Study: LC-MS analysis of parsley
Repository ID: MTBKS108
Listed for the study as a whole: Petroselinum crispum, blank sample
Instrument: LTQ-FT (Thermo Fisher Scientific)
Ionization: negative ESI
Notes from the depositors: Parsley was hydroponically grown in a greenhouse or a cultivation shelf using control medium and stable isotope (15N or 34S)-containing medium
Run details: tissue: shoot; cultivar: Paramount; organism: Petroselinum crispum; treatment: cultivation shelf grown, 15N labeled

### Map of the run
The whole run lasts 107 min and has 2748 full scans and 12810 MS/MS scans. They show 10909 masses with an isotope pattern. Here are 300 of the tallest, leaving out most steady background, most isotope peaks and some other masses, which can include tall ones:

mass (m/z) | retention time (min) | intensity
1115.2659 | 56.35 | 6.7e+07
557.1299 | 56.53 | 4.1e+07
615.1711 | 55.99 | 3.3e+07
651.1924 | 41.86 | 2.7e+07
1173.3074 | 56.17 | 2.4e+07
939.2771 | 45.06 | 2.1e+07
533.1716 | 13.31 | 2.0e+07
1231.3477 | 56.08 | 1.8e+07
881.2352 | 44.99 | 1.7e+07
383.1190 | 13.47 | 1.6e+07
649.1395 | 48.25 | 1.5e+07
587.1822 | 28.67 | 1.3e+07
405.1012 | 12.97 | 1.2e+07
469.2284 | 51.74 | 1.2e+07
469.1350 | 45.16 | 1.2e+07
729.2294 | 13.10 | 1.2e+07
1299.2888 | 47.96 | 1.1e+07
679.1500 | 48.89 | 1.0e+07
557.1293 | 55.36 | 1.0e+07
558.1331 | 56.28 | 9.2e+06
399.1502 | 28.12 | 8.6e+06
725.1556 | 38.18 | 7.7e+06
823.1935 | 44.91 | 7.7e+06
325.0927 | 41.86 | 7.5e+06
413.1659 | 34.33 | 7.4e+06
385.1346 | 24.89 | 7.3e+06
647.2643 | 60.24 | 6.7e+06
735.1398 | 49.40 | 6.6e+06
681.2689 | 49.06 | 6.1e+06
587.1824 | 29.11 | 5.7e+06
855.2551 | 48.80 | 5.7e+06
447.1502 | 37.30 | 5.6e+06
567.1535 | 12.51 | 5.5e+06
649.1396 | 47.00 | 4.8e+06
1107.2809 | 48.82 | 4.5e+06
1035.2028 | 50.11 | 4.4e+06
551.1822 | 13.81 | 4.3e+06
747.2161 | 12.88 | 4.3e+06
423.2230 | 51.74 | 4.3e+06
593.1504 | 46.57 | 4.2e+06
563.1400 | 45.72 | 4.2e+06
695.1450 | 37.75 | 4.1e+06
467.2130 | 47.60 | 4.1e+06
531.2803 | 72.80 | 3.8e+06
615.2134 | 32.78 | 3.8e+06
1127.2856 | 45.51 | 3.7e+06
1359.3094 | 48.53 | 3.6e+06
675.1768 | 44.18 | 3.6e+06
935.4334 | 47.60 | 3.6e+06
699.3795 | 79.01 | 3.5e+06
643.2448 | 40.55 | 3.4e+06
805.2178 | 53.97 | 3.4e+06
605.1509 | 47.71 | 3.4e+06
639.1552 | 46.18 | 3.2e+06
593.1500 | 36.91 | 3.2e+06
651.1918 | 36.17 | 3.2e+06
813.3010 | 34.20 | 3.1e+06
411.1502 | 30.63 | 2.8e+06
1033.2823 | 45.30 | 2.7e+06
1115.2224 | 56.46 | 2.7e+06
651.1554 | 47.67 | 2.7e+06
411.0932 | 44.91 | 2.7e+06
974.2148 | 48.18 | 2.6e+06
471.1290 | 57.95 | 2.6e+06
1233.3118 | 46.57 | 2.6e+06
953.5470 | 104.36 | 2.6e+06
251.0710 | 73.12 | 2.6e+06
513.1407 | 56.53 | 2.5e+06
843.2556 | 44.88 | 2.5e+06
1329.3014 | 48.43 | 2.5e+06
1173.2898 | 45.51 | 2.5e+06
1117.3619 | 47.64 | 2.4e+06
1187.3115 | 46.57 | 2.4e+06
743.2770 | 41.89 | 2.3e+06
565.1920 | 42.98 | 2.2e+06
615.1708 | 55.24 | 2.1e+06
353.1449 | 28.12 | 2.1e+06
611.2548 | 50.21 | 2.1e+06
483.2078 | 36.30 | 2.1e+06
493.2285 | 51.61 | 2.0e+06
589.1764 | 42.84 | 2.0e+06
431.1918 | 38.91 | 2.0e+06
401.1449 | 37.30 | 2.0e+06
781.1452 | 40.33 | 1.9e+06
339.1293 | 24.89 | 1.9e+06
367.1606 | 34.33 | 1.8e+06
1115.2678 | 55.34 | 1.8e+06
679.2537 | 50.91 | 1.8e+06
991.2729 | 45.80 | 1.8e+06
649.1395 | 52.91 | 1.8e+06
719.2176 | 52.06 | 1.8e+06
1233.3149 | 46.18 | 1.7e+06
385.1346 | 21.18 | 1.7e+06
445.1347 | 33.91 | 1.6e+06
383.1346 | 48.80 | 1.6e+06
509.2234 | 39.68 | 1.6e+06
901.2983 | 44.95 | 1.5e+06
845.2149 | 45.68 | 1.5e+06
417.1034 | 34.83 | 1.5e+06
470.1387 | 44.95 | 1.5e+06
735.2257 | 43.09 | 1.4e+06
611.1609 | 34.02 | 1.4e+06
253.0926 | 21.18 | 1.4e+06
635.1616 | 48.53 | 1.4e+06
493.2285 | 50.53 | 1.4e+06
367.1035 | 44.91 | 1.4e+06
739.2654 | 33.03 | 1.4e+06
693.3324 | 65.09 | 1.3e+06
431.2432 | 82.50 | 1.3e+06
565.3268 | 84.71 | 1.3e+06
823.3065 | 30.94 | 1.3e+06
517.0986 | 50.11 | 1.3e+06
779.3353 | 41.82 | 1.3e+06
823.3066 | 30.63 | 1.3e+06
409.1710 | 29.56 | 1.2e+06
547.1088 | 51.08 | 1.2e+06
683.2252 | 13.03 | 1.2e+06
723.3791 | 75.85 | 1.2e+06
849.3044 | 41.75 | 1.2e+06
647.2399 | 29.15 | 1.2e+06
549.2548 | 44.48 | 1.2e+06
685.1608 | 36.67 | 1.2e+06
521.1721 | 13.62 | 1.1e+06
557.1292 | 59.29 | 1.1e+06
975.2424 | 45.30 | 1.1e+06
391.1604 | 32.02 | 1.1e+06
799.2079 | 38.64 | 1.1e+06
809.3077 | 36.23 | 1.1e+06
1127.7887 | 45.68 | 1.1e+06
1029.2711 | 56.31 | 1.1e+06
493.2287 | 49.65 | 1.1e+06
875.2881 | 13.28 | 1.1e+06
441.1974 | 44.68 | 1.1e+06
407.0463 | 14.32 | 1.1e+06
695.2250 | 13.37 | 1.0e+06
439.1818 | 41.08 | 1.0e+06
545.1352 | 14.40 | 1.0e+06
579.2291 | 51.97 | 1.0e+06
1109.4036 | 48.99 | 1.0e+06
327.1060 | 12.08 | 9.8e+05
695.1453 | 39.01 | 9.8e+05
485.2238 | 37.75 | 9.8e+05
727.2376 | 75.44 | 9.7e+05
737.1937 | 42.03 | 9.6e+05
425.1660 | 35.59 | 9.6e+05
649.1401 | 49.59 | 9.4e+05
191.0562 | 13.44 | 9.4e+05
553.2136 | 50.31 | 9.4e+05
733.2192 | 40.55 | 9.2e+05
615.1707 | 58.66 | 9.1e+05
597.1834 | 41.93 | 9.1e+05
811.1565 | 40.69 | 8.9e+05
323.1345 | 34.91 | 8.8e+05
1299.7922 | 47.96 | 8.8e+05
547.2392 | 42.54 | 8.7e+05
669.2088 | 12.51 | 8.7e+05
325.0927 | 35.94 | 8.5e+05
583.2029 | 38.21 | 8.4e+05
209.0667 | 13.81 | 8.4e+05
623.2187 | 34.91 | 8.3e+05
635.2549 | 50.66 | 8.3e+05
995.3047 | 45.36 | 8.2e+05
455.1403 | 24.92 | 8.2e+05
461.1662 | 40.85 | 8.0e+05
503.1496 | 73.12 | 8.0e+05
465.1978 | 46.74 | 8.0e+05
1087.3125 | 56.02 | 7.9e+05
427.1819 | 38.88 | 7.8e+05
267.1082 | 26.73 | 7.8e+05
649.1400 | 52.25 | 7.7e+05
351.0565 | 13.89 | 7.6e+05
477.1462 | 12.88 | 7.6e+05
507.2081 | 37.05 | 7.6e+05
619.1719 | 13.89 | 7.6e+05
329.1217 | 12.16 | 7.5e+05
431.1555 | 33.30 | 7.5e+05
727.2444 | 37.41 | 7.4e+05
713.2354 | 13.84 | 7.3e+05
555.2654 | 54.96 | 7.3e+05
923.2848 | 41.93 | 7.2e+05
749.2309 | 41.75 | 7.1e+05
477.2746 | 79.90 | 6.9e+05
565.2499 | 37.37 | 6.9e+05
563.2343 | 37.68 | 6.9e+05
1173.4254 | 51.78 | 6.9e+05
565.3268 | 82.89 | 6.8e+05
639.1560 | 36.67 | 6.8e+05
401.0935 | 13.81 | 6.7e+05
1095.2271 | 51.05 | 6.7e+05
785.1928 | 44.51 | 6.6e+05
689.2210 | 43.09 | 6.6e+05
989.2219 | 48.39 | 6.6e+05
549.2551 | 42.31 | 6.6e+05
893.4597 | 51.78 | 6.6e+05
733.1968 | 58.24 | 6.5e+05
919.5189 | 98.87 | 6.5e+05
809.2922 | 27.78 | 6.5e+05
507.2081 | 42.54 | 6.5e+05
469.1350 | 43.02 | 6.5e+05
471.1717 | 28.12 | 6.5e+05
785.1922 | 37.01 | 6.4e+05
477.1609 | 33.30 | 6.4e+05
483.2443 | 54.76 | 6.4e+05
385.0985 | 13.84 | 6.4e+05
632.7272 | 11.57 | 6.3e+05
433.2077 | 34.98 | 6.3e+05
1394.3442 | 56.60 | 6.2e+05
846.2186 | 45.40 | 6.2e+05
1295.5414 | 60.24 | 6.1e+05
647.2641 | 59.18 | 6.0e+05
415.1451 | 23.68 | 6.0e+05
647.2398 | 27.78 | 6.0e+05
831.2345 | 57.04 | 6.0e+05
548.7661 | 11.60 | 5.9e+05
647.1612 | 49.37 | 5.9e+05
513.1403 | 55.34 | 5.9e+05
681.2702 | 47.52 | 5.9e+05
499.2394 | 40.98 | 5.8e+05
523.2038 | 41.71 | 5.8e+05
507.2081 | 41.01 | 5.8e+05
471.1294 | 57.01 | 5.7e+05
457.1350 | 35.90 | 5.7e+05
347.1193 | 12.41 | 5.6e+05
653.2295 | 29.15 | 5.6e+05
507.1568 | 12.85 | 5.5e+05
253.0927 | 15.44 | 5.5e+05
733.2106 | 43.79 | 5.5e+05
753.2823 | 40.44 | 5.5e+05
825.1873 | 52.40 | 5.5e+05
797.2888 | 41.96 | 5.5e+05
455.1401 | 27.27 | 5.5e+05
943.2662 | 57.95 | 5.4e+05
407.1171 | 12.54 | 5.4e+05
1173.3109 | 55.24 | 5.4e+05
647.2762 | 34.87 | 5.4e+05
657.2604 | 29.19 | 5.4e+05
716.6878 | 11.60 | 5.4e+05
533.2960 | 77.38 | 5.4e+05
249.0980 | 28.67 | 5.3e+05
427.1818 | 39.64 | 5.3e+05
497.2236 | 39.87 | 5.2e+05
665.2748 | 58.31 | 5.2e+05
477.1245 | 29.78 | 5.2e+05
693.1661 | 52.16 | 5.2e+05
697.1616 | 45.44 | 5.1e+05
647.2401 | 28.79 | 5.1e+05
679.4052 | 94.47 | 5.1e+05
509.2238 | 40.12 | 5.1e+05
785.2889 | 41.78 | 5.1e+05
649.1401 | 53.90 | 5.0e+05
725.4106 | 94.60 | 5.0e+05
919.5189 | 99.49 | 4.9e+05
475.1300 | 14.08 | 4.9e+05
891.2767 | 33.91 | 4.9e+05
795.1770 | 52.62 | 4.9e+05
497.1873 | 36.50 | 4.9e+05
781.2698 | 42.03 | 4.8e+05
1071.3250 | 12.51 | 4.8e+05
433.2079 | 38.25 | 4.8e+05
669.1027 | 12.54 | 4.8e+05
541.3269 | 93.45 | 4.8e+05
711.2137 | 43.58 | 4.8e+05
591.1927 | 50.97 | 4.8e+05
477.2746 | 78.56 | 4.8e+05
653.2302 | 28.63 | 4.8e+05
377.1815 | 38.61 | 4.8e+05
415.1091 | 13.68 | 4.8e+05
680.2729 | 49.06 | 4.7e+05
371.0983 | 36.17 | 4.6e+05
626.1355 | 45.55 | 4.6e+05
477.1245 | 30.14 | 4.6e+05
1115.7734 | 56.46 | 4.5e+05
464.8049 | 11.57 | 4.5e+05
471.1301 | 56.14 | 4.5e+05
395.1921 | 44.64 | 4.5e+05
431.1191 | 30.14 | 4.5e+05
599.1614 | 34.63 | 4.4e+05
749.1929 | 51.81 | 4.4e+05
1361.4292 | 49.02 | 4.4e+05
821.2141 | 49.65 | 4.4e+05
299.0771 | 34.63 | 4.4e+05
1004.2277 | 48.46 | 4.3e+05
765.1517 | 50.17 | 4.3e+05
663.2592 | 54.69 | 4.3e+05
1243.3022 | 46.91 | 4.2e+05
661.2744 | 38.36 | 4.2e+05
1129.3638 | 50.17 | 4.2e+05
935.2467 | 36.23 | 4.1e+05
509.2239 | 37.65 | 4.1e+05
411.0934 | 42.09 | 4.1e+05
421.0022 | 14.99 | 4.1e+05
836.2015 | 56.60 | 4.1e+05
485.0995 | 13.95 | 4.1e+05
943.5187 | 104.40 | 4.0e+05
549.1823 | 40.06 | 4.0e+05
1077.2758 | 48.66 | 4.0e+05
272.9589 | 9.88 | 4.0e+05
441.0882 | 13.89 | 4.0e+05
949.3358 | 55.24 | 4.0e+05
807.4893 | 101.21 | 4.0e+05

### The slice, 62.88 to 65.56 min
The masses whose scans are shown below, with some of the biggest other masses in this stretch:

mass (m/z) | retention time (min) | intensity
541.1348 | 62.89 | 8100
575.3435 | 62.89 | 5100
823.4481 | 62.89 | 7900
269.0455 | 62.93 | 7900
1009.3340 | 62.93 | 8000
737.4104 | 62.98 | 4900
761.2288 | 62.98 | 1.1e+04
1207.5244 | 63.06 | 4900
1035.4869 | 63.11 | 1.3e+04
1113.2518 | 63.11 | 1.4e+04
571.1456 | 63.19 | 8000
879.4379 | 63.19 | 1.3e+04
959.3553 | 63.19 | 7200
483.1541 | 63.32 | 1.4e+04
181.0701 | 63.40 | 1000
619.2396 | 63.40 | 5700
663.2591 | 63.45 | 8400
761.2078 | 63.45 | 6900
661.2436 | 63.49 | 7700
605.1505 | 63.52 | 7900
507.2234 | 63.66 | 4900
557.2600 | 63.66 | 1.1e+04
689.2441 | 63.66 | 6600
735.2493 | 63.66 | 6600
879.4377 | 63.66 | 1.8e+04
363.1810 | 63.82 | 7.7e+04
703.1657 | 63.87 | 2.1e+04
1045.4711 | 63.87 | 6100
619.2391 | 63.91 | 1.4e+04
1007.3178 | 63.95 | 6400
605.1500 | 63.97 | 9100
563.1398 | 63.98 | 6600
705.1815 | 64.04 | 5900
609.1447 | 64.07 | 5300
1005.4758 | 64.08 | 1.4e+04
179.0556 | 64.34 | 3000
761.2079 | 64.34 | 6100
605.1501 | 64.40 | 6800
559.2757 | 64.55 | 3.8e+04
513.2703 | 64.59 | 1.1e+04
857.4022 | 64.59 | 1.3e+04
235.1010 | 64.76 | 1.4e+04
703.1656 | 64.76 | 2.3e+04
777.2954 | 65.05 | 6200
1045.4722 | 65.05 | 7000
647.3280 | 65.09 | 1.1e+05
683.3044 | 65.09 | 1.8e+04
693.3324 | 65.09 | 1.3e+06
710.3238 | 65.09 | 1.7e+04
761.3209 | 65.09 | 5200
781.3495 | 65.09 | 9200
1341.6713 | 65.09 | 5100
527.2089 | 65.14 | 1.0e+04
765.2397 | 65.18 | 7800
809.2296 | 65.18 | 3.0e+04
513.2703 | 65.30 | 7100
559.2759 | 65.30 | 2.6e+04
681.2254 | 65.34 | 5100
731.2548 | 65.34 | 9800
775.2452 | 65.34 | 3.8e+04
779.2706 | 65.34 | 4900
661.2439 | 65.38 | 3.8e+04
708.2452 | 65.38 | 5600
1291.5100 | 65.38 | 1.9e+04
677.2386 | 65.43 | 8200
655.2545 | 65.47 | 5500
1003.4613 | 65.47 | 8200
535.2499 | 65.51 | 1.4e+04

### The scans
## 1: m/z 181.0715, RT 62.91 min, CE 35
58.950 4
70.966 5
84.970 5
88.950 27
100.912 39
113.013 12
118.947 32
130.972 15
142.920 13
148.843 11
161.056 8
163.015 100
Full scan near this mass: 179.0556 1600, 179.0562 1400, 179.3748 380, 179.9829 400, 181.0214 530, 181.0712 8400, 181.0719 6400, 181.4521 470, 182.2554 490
Tentative composition C6H13O6-. A better scan would help confirm this. Some main peaks are unassigned, so the spectrum may be mixed.

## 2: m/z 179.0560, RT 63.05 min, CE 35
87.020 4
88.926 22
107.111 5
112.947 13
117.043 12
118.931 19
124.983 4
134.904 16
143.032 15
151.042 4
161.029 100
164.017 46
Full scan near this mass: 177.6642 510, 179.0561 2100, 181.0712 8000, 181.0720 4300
Tentative composition C6H11O6-. Some main peaks are unassigned, so the spectrum may be mixed.

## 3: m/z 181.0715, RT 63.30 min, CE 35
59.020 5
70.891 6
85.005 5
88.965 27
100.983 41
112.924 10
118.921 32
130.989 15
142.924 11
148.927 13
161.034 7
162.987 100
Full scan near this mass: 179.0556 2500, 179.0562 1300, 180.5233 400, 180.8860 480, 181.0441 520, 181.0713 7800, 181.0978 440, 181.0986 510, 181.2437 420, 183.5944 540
Tentative composition C6H13O6-. A better scan would help confirm this. Some main peaks are unassigned, so the spectrum may be mixed.

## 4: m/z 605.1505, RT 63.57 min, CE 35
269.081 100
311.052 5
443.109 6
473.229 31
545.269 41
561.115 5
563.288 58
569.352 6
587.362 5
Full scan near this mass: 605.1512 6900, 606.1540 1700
Tentative composition C28H29O15-. A better scan would help confirm this. Some main peaks are unassigned, so the spectrum may be mixed.

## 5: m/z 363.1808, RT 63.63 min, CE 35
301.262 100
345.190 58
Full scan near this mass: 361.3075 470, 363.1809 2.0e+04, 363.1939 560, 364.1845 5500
Tentative composition C20H27O6-. A better scan would help confirm this. Some main peaks are unassigned, so the spectrum may be mixed.

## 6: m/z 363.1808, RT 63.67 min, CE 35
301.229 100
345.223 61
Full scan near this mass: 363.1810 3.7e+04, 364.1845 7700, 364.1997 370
Tentative composition C20H27O6-. Some main peaks are unassigned, so the spectrum may be mixed.

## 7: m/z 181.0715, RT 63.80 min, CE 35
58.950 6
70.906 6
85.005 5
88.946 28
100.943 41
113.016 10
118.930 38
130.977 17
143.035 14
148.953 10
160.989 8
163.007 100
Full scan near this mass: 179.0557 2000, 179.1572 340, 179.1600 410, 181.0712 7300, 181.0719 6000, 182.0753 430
Tentative composition C6H13O6-. A better scan would help confirm this. Some main peaks are unassigned, so the spectrum may be mixed.

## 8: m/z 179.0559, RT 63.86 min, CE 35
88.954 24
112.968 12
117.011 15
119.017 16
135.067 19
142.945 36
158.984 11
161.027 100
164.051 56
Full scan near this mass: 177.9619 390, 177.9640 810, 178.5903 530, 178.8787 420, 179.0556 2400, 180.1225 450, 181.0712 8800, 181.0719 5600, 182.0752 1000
Tentative composition C6H11O6-. Some main peaks are unassigned, so the spectrum may be mixed.

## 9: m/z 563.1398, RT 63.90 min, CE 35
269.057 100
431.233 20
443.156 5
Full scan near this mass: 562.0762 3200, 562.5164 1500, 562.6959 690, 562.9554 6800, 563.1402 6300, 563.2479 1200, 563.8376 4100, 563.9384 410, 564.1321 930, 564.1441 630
Tentative composition C26H27O14-. Another ion of the same compound would help confirm this. Some main peaks are unassigned, so the spectrum may be mixed. The spectrum may be mixed.

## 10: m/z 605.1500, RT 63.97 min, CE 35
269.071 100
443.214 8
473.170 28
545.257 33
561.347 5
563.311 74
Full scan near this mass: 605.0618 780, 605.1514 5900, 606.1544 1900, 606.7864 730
Tentative composition C28H29O15-. A better scan would help confirm this. Some main peaks are unassigned, so the spectrum may be mixed.

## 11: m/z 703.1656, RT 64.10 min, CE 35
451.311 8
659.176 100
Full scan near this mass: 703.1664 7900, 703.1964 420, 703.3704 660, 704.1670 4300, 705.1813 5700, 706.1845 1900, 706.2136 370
Formula candidates: C36H31O15-, score 0.73. The first would be C36H32O15 as [M-H]-. Mass differences fit CO2 to 659.176.

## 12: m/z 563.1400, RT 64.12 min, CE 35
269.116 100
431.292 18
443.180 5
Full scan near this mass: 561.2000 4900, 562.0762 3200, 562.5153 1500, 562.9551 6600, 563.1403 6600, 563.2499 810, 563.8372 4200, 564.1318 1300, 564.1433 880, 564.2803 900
Tentative composition C26H27O14-. A better scan would help confirm this. The spectrum may be mixed.

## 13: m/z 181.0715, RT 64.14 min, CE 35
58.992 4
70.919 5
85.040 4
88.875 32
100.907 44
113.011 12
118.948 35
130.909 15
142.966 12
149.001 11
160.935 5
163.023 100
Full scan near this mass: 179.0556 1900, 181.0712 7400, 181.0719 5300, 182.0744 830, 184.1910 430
Tentative composition C6H13O6-. A better scan would help confirm this. Some main peaks are unassigned, so the spectrum may be mixed.

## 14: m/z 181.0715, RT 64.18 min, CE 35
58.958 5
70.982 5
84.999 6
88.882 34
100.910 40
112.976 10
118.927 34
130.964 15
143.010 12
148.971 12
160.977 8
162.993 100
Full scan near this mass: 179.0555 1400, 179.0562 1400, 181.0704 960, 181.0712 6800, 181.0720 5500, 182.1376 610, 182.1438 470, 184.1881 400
Tentative composition C6H13O6-. A better scan would help confirm this. Some main peaks are unassigned, so the spectrum may be mixed. The spectrum may be mixed.

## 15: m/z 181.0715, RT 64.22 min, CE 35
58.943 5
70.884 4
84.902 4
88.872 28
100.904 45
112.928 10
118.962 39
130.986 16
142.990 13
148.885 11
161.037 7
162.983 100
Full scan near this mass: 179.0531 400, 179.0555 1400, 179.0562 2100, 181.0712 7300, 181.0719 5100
Tentative composition C6H13O6-. A better scan would help confirm this. Some main peaks are unassigned, so the spectrum may be mixed.

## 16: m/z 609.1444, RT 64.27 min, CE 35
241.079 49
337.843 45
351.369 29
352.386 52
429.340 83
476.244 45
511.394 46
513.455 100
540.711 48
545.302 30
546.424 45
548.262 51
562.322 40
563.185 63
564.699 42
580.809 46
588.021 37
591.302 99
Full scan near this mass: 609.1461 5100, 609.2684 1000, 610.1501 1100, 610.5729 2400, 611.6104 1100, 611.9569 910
Tentative composition C27H29O16-. A better scan would help confirm this. Some main peaks are unassigned, so the spectrum may be mixed.

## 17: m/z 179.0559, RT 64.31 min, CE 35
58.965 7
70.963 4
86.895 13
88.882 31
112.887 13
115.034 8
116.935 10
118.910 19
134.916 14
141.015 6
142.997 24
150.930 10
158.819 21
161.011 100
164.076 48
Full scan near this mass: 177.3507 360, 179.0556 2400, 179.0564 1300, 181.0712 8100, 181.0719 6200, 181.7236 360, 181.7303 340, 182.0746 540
Tentative composition C6H11O6-. Some main peaks are unassigned, so the spectrum may be mixed.

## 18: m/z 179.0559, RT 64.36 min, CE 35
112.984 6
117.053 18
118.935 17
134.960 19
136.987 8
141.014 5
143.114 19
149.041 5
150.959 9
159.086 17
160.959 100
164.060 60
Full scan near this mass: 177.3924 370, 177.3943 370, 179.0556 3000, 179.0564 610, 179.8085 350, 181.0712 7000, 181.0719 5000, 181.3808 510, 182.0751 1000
Tentative composition C6H11O6-. Some main peaks are unassigned, so the spectrum may be mixed.

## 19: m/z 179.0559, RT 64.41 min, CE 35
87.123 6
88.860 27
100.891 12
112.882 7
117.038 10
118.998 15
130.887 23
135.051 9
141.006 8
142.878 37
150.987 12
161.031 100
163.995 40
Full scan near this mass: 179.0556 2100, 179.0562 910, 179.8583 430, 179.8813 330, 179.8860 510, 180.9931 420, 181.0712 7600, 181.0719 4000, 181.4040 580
Tentative composition C6H11O6-. A better scan would help confirm this. Some main peaks are unassigned, so the spectrum may be mixed.

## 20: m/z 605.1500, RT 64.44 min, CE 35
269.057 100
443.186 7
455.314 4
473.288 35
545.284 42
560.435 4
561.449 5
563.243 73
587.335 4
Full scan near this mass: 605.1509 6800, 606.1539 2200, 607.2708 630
Tentative composition C28H29O15-. A better scan would help confirm this. Some main peaks are unassigned, so the spectrum may be mixed.

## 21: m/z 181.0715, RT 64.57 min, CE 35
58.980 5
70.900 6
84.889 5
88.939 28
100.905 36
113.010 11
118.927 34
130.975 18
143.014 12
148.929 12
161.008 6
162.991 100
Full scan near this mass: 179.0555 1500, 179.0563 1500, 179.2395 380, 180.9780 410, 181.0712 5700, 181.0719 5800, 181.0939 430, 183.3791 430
Tentative composition C6H13O6-. Some main peaks are unassigned, so the spectrum may be mixed. The spectrum may be mixed.

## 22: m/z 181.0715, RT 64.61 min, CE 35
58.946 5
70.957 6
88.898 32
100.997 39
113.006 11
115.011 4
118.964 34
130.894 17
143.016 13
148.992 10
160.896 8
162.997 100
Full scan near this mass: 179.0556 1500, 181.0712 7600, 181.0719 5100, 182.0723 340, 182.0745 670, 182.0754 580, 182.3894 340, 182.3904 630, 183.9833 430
Tentative composition C6H13O6-. A better scan would help confirm this. Some main peaks are unassigned, so the spectrum may be mixed.

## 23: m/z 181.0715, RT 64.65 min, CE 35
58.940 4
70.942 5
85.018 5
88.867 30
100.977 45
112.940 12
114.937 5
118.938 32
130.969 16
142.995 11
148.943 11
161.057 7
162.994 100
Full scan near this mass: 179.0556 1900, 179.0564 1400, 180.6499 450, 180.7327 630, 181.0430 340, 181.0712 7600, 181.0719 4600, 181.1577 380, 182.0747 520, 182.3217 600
Tentative composition C6H13O6-. A better scan would help confirm this. Some main peaks are unassigned, so the spectrum may be mixed.

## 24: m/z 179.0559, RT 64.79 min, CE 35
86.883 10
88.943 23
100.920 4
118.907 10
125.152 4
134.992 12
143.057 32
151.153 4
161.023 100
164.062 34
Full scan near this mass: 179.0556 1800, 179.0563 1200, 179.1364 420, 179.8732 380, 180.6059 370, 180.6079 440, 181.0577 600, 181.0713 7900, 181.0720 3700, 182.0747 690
Tentative composition C6H11O6-. Some main peaks are unassigned, so the spectrum may be mixed.

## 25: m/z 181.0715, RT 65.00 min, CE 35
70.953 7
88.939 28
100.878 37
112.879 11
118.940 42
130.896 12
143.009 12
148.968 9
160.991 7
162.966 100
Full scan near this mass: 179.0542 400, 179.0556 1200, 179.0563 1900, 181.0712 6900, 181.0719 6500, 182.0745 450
Tentative composition C6H13O6-. Some main peaks are unassigned, so the spectrum may be mixed. The spectrum may be mixed.

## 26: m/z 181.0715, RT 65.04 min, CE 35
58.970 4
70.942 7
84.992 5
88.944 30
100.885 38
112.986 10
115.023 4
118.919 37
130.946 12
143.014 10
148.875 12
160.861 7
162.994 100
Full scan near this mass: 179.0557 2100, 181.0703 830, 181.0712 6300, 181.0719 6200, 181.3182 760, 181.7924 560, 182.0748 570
Tentative composition C6H13O6-. Some main peaks are unassigned, so the spectrum may be mixed. The spectrum may be mixed.

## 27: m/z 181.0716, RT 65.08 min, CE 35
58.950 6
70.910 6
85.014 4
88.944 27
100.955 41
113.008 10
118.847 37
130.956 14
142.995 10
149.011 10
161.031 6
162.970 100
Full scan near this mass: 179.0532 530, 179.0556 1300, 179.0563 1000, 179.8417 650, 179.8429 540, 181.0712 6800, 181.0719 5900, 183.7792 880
Tentative composition C6H13O6-. Some main peaks are unassigned, so the spectrum may be mixed.

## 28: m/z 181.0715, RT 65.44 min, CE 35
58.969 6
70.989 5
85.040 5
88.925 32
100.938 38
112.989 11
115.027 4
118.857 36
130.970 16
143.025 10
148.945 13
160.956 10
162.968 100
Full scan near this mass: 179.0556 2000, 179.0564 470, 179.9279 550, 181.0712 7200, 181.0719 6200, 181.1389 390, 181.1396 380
Tentative composition C6H13O6-. Some main peaks are unassigned, so the spectrum may be mixed.

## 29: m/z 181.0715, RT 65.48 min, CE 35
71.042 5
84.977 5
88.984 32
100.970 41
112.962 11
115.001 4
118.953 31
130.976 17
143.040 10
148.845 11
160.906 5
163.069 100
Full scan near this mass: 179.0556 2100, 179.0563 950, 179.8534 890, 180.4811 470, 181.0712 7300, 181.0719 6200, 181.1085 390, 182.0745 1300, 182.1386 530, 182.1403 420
Tentative composition C6H13O6-. A better scan would help confirm this. Some main peaks are unassigned, so the spectrum may be mixed. The spectrum may be mixed.

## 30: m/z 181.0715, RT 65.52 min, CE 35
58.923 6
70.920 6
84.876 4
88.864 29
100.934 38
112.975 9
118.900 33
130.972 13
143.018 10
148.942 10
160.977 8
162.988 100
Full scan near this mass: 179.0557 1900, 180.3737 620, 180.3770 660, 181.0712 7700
Ion formula C6H13O6-; adduct and structure open. A better scan would help confirm this. Some main peaks are unassigned, so the spectrum may be mixed.

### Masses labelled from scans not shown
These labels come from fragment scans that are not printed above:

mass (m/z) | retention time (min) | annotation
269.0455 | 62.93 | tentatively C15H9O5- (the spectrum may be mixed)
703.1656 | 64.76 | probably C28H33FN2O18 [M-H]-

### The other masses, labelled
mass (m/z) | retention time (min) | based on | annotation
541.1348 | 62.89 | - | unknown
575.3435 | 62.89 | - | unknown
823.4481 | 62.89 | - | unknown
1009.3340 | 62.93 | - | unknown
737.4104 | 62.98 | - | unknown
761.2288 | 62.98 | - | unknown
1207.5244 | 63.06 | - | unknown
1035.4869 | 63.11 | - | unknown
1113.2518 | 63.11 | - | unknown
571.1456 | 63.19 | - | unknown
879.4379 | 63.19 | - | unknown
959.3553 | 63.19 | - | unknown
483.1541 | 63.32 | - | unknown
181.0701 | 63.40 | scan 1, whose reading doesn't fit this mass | unknown
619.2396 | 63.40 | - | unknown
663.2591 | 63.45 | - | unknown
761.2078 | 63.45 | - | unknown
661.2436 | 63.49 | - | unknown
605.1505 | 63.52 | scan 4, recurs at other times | tentatively C28H29O15- (the spectrum may be mixed) (perhaps background, or a peak's tail)
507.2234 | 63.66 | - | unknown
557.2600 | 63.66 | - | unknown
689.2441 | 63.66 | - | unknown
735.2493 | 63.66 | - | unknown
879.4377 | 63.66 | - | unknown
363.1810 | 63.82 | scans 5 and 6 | tentatively C20H27O6- (the spectrum may be mixed)
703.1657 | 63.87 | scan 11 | unknown
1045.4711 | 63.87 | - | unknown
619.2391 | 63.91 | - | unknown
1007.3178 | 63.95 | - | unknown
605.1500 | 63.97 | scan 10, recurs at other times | tentatively C28H29O15- (the spectrum may be mixed) (perhaps background, or a peak's tail)
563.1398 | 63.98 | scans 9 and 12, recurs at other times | tentatively C26H27O14- (the spectrum may be mixed) (perhaps background, or a peak's tail)
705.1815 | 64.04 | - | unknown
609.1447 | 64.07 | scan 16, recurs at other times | tentatively C27H29O16- (the spectrum may be mixed) (perhaps background, or a peak's tail)
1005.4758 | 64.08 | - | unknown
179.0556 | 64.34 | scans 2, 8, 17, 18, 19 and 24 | tentatively C6H11O6- (the spectrum may be mixed)
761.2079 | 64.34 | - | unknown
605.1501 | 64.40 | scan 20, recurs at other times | tentatively C28H29O15- (the spectrum may be mixed) (perhaps background, or a peak's tail)
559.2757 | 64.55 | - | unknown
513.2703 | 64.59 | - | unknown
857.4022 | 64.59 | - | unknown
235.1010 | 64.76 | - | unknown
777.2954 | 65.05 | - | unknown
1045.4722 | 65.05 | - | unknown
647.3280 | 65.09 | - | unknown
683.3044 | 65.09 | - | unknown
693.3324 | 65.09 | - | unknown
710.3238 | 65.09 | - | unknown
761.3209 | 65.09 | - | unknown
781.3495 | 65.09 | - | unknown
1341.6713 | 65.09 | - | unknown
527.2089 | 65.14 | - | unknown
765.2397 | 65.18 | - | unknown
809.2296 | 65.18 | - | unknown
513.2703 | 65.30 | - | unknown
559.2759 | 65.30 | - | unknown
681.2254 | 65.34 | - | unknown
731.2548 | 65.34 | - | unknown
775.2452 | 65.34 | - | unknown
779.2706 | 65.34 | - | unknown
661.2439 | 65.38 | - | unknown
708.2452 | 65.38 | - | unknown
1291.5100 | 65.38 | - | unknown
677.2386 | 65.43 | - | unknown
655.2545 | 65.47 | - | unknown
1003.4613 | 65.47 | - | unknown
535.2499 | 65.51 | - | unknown